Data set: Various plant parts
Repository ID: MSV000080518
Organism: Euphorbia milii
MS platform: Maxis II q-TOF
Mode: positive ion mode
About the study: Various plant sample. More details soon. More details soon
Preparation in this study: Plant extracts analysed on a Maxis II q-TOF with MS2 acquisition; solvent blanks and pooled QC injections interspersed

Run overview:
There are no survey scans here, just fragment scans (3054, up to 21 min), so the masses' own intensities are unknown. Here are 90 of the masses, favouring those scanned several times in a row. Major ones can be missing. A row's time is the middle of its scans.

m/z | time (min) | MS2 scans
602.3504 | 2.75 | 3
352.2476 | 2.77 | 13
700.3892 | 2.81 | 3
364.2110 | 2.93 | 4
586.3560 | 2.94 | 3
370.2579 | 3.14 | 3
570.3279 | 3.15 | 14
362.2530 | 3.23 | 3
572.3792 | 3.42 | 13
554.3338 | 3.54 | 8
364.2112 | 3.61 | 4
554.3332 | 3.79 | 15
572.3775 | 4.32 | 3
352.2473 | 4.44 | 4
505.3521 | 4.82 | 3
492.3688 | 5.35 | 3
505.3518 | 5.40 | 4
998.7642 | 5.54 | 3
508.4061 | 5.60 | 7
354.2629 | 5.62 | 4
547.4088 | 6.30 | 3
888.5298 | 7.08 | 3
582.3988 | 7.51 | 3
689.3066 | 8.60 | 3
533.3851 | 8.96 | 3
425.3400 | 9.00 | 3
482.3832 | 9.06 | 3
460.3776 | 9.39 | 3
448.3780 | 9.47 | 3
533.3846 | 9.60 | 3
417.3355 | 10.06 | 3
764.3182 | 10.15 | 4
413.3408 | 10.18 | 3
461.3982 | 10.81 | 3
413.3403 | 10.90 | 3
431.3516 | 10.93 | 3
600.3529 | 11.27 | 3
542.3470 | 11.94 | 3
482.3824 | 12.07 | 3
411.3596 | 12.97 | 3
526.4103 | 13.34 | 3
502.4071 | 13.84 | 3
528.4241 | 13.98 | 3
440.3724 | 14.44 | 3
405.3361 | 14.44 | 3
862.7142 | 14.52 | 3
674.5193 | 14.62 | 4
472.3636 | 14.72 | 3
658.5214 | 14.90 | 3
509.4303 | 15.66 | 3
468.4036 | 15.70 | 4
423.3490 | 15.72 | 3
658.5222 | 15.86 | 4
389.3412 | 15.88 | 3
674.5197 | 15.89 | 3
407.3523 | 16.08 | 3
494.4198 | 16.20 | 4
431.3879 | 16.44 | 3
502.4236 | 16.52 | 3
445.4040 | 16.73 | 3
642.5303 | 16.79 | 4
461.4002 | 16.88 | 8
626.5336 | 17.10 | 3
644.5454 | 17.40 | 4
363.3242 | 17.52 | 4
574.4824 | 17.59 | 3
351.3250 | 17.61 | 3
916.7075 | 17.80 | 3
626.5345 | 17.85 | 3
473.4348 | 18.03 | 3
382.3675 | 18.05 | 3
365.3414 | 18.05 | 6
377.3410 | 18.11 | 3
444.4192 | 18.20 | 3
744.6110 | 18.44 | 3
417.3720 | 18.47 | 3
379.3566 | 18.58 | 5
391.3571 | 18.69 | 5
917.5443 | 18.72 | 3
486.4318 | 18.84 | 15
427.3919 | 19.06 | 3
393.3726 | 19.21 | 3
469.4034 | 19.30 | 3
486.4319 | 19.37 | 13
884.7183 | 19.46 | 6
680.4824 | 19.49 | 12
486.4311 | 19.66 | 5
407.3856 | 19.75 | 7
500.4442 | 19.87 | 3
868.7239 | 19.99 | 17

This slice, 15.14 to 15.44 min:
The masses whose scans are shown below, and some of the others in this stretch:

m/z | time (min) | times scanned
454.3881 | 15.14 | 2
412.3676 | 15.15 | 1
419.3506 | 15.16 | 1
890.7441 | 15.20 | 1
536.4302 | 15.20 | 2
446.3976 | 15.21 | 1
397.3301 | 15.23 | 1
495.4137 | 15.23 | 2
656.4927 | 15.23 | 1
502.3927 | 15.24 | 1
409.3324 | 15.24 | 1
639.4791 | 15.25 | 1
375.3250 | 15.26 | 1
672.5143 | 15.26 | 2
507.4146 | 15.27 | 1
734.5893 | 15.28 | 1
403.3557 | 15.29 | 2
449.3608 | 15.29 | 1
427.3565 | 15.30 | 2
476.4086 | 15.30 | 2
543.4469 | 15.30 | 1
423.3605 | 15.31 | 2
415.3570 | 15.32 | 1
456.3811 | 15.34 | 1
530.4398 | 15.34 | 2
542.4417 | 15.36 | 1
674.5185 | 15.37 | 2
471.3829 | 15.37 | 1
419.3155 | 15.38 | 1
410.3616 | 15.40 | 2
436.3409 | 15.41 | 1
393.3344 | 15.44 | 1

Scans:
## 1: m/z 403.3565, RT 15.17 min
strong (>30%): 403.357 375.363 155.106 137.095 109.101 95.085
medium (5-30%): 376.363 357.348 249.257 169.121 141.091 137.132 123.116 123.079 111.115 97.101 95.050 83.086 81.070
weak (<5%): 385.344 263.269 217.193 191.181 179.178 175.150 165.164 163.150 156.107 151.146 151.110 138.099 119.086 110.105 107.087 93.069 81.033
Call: Composition C27H47O2+; not identified further. This scan alone may not settle the call.
Assigned peaks:
  403.357 C27H47O2+ (precursor)
  385.344 C27H45O+ (H2O lost)
  375.363 C26H47O+ (CO lost)
  357.348 C26H45+ (CH2O2 lost)
  249.257 C18H33+
  169.121 C10H17O2+
  165.164 C12H21+
  155.106 C9H15O2+
  151.110 C10H15O+
  141.091 C8H13O2+
  137.132 C10H17+
  137.095 C9H13O+
  123.116 C9H15+
  123.079 C8H11O+
  111.115 C8H15+
  109.101 C8H13+
  97.101 C7H13+
  95.085 C7H11+
  95.050 C6H7O+
  83.086 C6H11+
  81.070 C6H9+
  81.033 C5H5O+

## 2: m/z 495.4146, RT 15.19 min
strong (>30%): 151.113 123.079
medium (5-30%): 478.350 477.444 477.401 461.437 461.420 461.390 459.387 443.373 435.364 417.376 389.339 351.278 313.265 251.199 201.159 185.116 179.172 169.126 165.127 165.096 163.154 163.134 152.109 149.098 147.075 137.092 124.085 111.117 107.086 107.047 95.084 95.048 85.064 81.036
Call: Tentative composition C29H55N2O4+. This ion alone may not settle the call.
Assigned peaks:
  477.401 C29H53N2O3+ (H2O lost)
  417.376 C28H49O2+ (CH6N2O2 lost)
  251.199 C16H27O2+
  201.159 C10H21N2O2+
  185.116 C10H17O3+
  165.127 C11H17O+
  163.134 C8H19O3+
  151.113 C10H15O+
  147.075 C5H11N2O3+
  137.092 C4H13N2O3+
  123.079 C8H11O+
  111.117 C8H15+
  107.086 C8H11+
  107.047 C2H7N2O3+
  95.084 C7H11+
  95.048 C6H7O+
  85.064 C5H9O+

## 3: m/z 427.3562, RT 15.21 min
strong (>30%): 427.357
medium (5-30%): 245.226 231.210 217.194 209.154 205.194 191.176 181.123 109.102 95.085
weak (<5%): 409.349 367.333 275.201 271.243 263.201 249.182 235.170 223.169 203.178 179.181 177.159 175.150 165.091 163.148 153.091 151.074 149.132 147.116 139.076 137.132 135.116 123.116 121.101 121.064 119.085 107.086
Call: Composition C29H47O2+; not identified further.
Assigned peaks:
  427.357 C29H47O2+ (precursor)
  409.349 C29H45O+ (H2O lost)
  367.333 C27H43+ (C2H4O2 lost)
  275.201 C18H27O2+
  271.243 C20H31+
  263.201 C17H27O2+
  249.182 C16H25O2+
  245.226 C18H29+
  235.170 C15H23O2+
  231.210 C17H27+
  223.169 C14H23O2+
  217.194 C16H25+
  209.154 C13H21O2+
  205.194 C15H25+
  203.178 C15H23+
  181.123 C11H17O2+
  179.181 C13H23+
  165.091 C10H13O2+
  163.148 C12H19+
  153.091 C9H13O2+
  151.074 C9H11O2+
  147.116 C11H15+
  139.076 C8H11O2+
  137.132 C10H17+
  135.116 C10H15+
  123.116 C9H15+
  121.064 C8H9O+
  119.085 C9H11+
  109.102 C8H13+
  107.086 C8H11+
  95.085 C7H11+

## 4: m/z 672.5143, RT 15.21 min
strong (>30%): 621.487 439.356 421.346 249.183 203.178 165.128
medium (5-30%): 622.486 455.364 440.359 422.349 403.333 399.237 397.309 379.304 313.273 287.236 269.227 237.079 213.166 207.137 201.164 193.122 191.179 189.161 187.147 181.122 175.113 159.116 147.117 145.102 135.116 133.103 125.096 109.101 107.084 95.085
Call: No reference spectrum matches. Formula candidates: C41H70NO6+ 0.11.

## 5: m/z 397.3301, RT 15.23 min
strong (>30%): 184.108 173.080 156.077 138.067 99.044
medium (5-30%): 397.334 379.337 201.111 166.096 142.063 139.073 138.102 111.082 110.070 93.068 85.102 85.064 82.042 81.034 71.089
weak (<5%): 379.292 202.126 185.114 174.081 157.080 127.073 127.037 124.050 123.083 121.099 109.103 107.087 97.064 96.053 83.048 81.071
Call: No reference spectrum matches. Formula candidates: C24H45O4+ 0.61. The first would be C24H44O4 as [M+H]+. If C24H45O4+: assigned ions: 201.111 C10H17O4+, 173.080 C8H13O4+, 127.073 C7H11O2+, 127.037 C6H7O3+, 99.044 C5H7O2+, 93.068 C7H9+, 85.102 C6H13+, 85.064 C5H9O+, 81.034 C5H5O+.

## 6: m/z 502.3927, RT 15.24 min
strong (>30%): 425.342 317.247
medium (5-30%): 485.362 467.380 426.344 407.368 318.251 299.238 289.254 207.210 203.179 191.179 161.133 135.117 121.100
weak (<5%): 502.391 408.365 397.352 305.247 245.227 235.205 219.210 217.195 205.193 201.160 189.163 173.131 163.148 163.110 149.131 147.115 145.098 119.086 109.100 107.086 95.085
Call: Tentative composition C31H52NO4+. This ion alone may not settle the call.
Assigned peaks:
  502.391 C31H52NO4+ (precursor)
  485.362 C31H49O4+ (NH3 lost)
  425.342 C29H45O2+ (C2H7NO2 lost)
  407.368 C30H47+ (CH5NO4 lost)
  317.247 C21H33O2+
  305.247 C20H33O2+
  299.238 C21H31O+
  289.254 C20H33O+
  245.227 C18H29+
  235.205 C16H27O+
  207.210 C15H27+
  203.179 C15H23+
  191.179 C14H23+
  189.163 C14H21+
  173.131 C13H17+
  135.117 C10H15+
  95.085 C7H11+

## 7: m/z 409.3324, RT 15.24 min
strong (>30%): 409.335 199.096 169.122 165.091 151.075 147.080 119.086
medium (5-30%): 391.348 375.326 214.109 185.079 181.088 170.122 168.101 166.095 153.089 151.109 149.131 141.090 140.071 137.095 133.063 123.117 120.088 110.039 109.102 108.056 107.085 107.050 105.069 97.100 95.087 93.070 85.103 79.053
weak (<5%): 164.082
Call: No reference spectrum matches. No confident formula. Low-mass fragments fit 109.102 C8H13+, 97.100 C7H13+.

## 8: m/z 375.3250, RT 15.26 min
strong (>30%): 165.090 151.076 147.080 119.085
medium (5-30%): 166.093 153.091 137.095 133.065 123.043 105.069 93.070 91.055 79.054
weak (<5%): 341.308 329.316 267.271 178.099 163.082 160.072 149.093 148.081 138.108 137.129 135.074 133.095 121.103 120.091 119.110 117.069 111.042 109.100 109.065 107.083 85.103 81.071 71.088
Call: Ion C25H43O2+, likely [M+H]+ of C25H42O2; structure open.
Assigned peaks:
  165.090 C10H13O2+
  153.091 C9H13O2+
  151.076 C9H11O2+
  147.080 C10H11O+
  137.095 C9H13O+
  133.065 C9H9O+
  123.043 C7H7O2+
  119.085 C9H11+
  105.069 C8H9+
  93.070 C7H9+
  91.055 C7H7+
  79.054 C6H7+
Possible structures for C25H42O2 [M+H]+ (probability):
  19% pentadecyl 2,4,6-trimethylbenzoate, CCCCCCCCCCCCCCCOC(=O)c1c(C)cc(C)cc1C
  4% pentadecyl 4-phenylbutanoate, CCCCCCCCCCCCCCCOC(=O)CCCc1ccccc1
  4% pentadecyl 2-phenylbutanoate, CCCCCCCCCCCCCCCOC(=O)C(CC)c1ccccc1
  73% something else

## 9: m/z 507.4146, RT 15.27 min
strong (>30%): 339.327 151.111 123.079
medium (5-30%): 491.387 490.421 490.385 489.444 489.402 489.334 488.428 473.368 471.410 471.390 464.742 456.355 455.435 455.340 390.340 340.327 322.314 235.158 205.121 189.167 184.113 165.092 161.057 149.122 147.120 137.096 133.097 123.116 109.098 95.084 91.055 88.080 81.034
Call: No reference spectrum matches. No confident formula. Mass differences fit NH3 to 490.385, H2O to 489.402, 2 H2O to 471.390.

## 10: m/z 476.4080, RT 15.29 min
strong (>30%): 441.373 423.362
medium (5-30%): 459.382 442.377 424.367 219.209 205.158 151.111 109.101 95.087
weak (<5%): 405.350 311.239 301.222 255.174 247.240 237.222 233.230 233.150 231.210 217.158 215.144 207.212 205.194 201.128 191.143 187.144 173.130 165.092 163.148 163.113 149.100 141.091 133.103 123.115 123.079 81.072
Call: Ion C30H54NO3+, likely [M+NH4]+ of C30H50O3; structure open.
Assigned peaks:
  459.382 C30H51O3+ (NH3 lost)
  441.373 C30H49O2+ (H2O + NH3 lost)
  423.362 C30H47O+ (2 H2O + NH3 lost)
  219.209 C16H27+
  205.158 C14H21O+
  151.111 C10H15O+
  109.101 C8H13+
  95.087 C7H11+

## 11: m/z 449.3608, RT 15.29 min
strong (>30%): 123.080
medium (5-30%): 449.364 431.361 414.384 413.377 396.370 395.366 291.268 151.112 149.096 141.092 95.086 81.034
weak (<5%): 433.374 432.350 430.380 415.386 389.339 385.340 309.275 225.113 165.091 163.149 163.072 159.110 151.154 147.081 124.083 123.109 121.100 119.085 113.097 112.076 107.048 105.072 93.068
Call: Tentative composition C28H49O4+.
Assigned peaks:
  449.364 C28H49O4+ (precursor)
  309.275 C20H37O2+
  291.268 C20H35O+
  151.112 C10H15O+
  149.096 C10H13O+
  141.092 C8H13O2+
  123.080 C8H11O+
  107.048 C7H7O+
  95.086 C7H11+
  81.034 C5H5O+
Possible structures for C28H48O4 [M+H]+ (probability):
  9% Typhasterol, CC(C)C(C)C(O)C(O)C(C)C1CCC2C3CC(=O)C4CC(O)CCC4(C)C3CCC12C
  3% secosterol, CC(C)C(C)CCC(C)C1CCC(C2CC3OC34CC(O)CCC4(C)C2=O)C1(C)CCO
  88% something else

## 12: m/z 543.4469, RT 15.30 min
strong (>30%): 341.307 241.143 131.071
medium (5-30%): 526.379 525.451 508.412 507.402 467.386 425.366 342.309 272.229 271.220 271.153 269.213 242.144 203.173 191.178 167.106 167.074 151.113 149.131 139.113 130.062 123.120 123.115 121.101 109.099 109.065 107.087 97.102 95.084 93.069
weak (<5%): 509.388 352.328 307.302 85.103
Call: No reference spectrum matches. No confident formula. Mass differences fit H2O + NH3 to 508.412. Low-mass fragments fit 107.087 C8H11+, 97.102 C7H13+.

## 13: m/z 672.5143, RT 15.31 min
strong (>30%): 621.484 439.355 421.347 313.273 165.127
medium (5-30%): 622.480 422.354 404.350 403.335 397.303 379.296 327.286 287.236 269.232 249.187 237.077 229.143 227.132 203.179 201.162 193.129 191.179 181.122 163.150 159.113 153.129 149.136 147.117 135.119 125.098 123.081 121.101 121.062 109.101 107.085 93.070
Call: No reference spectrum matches. No confident formula. Low-mass fragments fit 153.129 C10H17O+, 93.070 C7H9+.

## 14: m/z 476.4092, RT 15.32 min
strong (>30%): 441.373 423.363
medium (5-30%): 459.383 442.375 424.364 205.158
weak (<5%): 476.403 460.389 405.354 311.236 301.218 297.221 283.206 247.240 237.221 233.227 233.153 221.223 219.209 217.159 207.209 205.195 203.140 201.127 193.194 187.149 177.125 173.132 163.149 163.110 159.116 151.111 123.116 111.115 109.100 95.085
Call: Ion C30H54NO3+, likely [M+NH4]+ of C30H50O3; structure open.
Assigned peaks:
  459.383 C30H51O3+ (NH3 lost)
  441.373 C30H49O2+ (H2O + NH3 lost)
  423.363 C30H47O+ (2 H2O + NH3 lost)
  205.158 C14H21O+
  187.149 C14H19+

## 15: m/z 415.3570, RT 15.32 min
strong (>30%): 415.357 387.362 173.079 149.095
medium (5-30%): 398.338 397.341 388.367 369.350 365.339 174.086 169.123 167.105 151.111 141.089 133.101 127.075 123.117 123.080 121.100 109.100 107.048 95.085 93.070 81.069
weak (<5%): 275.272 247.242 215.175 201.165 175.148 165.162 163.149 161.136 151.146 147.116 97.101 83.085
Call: Tentative composition C28H47O2+.
Assigned peaks:
  415.357 C28H47O2+ (precursor)
  387.362 C27H47O+ (CO lost)
  369.350 C27H45+ (CH2O2 lost)
  365.339 C24H45O2+ (C4H2 lost)
  275.272 C20H35+
  247.242 C18H31+
  201.165 C15H21+
  175.148 C13H19+
  169.123 C10H17O2+
  167.105 C10H15O2+
  165.162 C12H21+
  163.149 C12H19+
  151.146 C11H19+
  151.111 C10H15O+
  149.095 C10H13O+
  147.116 C11H15+
  141.089 C8H13O2+
  127.075 C7H11O2+
  123.117 C9H15+
  123.080 C8H11O+
  109.100 C8H13+
  107.048 C7H7O+
  97.101 C7H13+
  95.085 C7H11+
  93.070 C7H9+
  83.085 C6H11+
  81.069 C6H9+
Possible structures for C28H46O2 [M+H]+ (probability):
  10% C=CC(C)(O)CCC(C)C1CCC2C3CC=C4CC(C)(O)CCC4(C)C3CCC12C
  7% Cholesterol Formate, CC(C)CCCC(C)C1CCC2C3CC=C4CC(OC=O)CCC4(C)C3CCC12C
  83% something else

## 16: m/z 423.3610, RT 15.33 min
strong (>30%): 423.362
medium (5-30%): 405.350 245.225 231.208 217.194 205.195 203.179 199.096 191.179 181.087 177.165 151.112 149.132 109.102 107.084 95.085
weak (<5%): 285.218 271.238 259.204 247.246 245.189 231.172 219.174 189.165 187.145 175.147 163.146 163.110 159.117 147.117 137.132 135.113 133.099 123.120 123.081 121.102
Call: Tentative composition C30H47O+.
Assigned peaks:
  423.362 C30H47O+ (precursor)
  405.350 C30H45+ (H2O lost)
  285.218 C20H29O+
  259.204 C18H27O+
  245.225 C18H29+
  245.189 C17H25O+
  231.208 C17H27+
  231.172 C16H23O+
  219.174 C15H23O+
  217.194 C16H25+
  205.195 C15H25+
  203.179 C15H23+
  191.179 C14H23+
  189.165 C14H21+
  177.165 C13H21+
  175.147 C13H19+
  163.110 C11H15O+
  159.117 C12H15+
  151.112 C10H15O+
  147.117 C11H15+
  137.132 C10H17+
  123.081 C8H11O+
  109.102 C8H13+
  107.084 C8H11+
  95.085 C7H11+

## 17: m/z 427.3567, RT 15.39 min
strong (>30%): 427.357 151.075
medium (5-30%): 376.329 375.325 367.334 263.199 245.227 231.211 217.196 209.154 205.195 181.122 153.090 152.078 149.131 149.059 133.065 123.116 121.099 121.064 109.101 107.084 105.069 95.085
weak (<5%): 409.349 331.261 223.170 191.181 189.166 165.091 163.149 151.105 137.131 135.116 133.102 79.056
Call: Tentative composition C29H47O2+.
Assigned peaks:
  427.357 C29H47O2+ (precursor)
  409.349 C29H45O+ (H2O lost)
  375.325 C25H43O2+ (C4H4 lost)
  367.334 C27H43+ (C2H4O2 lost)
  331.261 C22H35O2+ (C7H12 lost)
  263.199 C17H27O2+
  245.227 C18H29+
  231.211 C17H27+
  223.170 C14H23O2+
  217.196 C16H25+
  209.154 C13H21O2+
  205.195 C15H25+
  191.181 C14H23+
  189.166 C14H21+
  181.122 C11H17O2+
  165.091 C10H13O2+
  163.149 C12H19+
  153.090 C9H13O2+
  151.075 C9H11O2+
  149.059 C9H9O2+
  137.131 C10H17+
  135.116 C10H15+
  133.065 C9H9O+
  123.116 C9H15+
  121.064 C8H9O+
  109.101 C8H13+
  107.084 C8H11+
  105.069 C8H9+
  95.085 C7H11+
  79.056 C6H7+

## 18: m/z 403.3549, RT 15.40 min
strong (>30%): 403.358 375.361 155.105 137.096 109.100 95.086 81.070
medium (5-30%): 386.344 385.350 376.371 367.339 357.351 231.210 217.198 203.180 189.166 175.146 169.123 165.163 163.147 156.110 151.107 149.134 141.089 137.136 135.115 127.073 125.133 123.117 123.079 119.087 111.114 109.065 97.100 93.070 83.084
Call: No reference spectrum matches. Formula candidates: C27H47O2+ 0.82; C22H47N2O4+ 0.09. If C27H47O2+: fragments: 385.350 C27H45O+, 375.361 C26H47O+, 367.339 C27H43+, 357.351 C26H45+, 231.210 C17H27+, 203.180 C15H23+, 189.166 C14H21+, 175.146 C13H19+, 169.123 C10H17O2+, 165.163 C12H21+, 163.147 C12H19+, 155.105 C9H15O2+, 137.096 C9H13O+, 135.115 C10H15+, 125.133 C9H17+, 123.117 C9H15+, 123.079 C8H11O+, 119.087 C9H11+, 109.100 C8H13+, 109.065 C7H9O+, 97.100 C7H13+, 95.086 C7H11+, 93.070 C7H9+, 83.084 C6H11+, 81.070 C6H9+. Mass differences fit CO to 375.361, CH2O2 to 357.351.

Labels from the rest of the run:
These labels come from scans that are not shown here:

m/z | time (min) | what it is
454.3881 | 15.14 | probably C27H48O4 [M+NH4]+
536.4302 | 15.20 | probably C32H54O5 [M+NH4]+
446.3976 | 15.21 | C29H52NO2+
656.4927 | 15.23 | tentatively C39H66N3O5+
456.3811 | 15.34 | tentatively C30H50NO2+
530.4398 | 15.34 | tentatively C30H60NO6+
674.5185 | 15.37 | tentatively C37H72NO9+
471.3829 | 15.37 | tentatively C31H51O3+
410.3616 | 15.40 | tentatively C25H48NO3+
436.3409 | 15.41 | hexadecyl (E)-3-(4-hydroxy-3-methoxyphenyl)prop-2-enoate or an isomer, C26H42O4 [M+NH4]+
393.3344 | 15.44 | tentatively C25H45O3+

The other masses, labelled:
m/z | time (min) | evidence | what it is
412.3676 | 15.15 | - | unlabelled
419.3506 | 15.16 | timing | probably [M+H-H2O]+ of the molecule that gives 454.3881 (C27H48O4)
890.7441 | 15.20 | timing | probably [2M+NH4]+ of the molecule that gives 454.3881 (C27H48O4)
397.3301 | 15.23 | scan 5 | unlabelled
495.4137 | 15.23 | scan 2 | tentatively C29H55N2O4+
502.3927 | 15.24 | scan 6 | tentatively C31H52NO4+
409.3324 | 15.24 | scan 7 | unlabelled
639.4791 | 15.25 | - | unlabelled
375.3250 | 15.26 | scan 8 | probably C25H42O2 [M+H]+
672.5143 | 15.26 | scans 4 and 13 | unlabelled
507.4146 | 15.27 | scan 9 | unlabelled
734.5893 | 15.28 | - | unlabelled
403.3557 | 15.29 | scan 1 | probably C27H47O2+
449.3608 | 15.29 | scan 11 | tentatively C28H49O4+
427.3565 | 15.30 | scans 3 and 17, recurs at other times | C29H47O2+ (perhaps background, or a peak's tail)
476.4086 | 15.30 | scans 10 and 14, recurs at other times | probably C30H50O3 [M+NH4]+ (perhaps background, or a peak's tail)
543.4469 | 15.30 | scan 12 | unlabelled
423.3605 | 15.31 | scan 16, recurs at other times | tentatively C30H47O+ (perhaps background, or a peak's tail)
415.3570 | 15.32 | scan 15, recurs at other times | tentatively C28H47O2+ (perhaps background, or a peak's tail)
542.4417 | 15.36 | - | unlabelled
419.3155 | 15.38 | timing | probably [M+H]+ of the molecule that gives 436.3409 (C26H42O4)

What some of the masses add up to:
- At 15.14 min, 3 masses probably come from one molecule, C27H48O4: 454.3881 [M+NH4]+, 419.3506 [M+H-H2O]+ and 890.7441 [2M+NH4]+.
- At 15.41 min, 2 masses probably come from one molecule, hexadecyl (E)-3-(4-hydroxy-3-methoxyphenyl)prop-2-enoate or an isomer (C26H42O4): 436.3409 [M+NH4]+ and 419.3155 [M+H]+.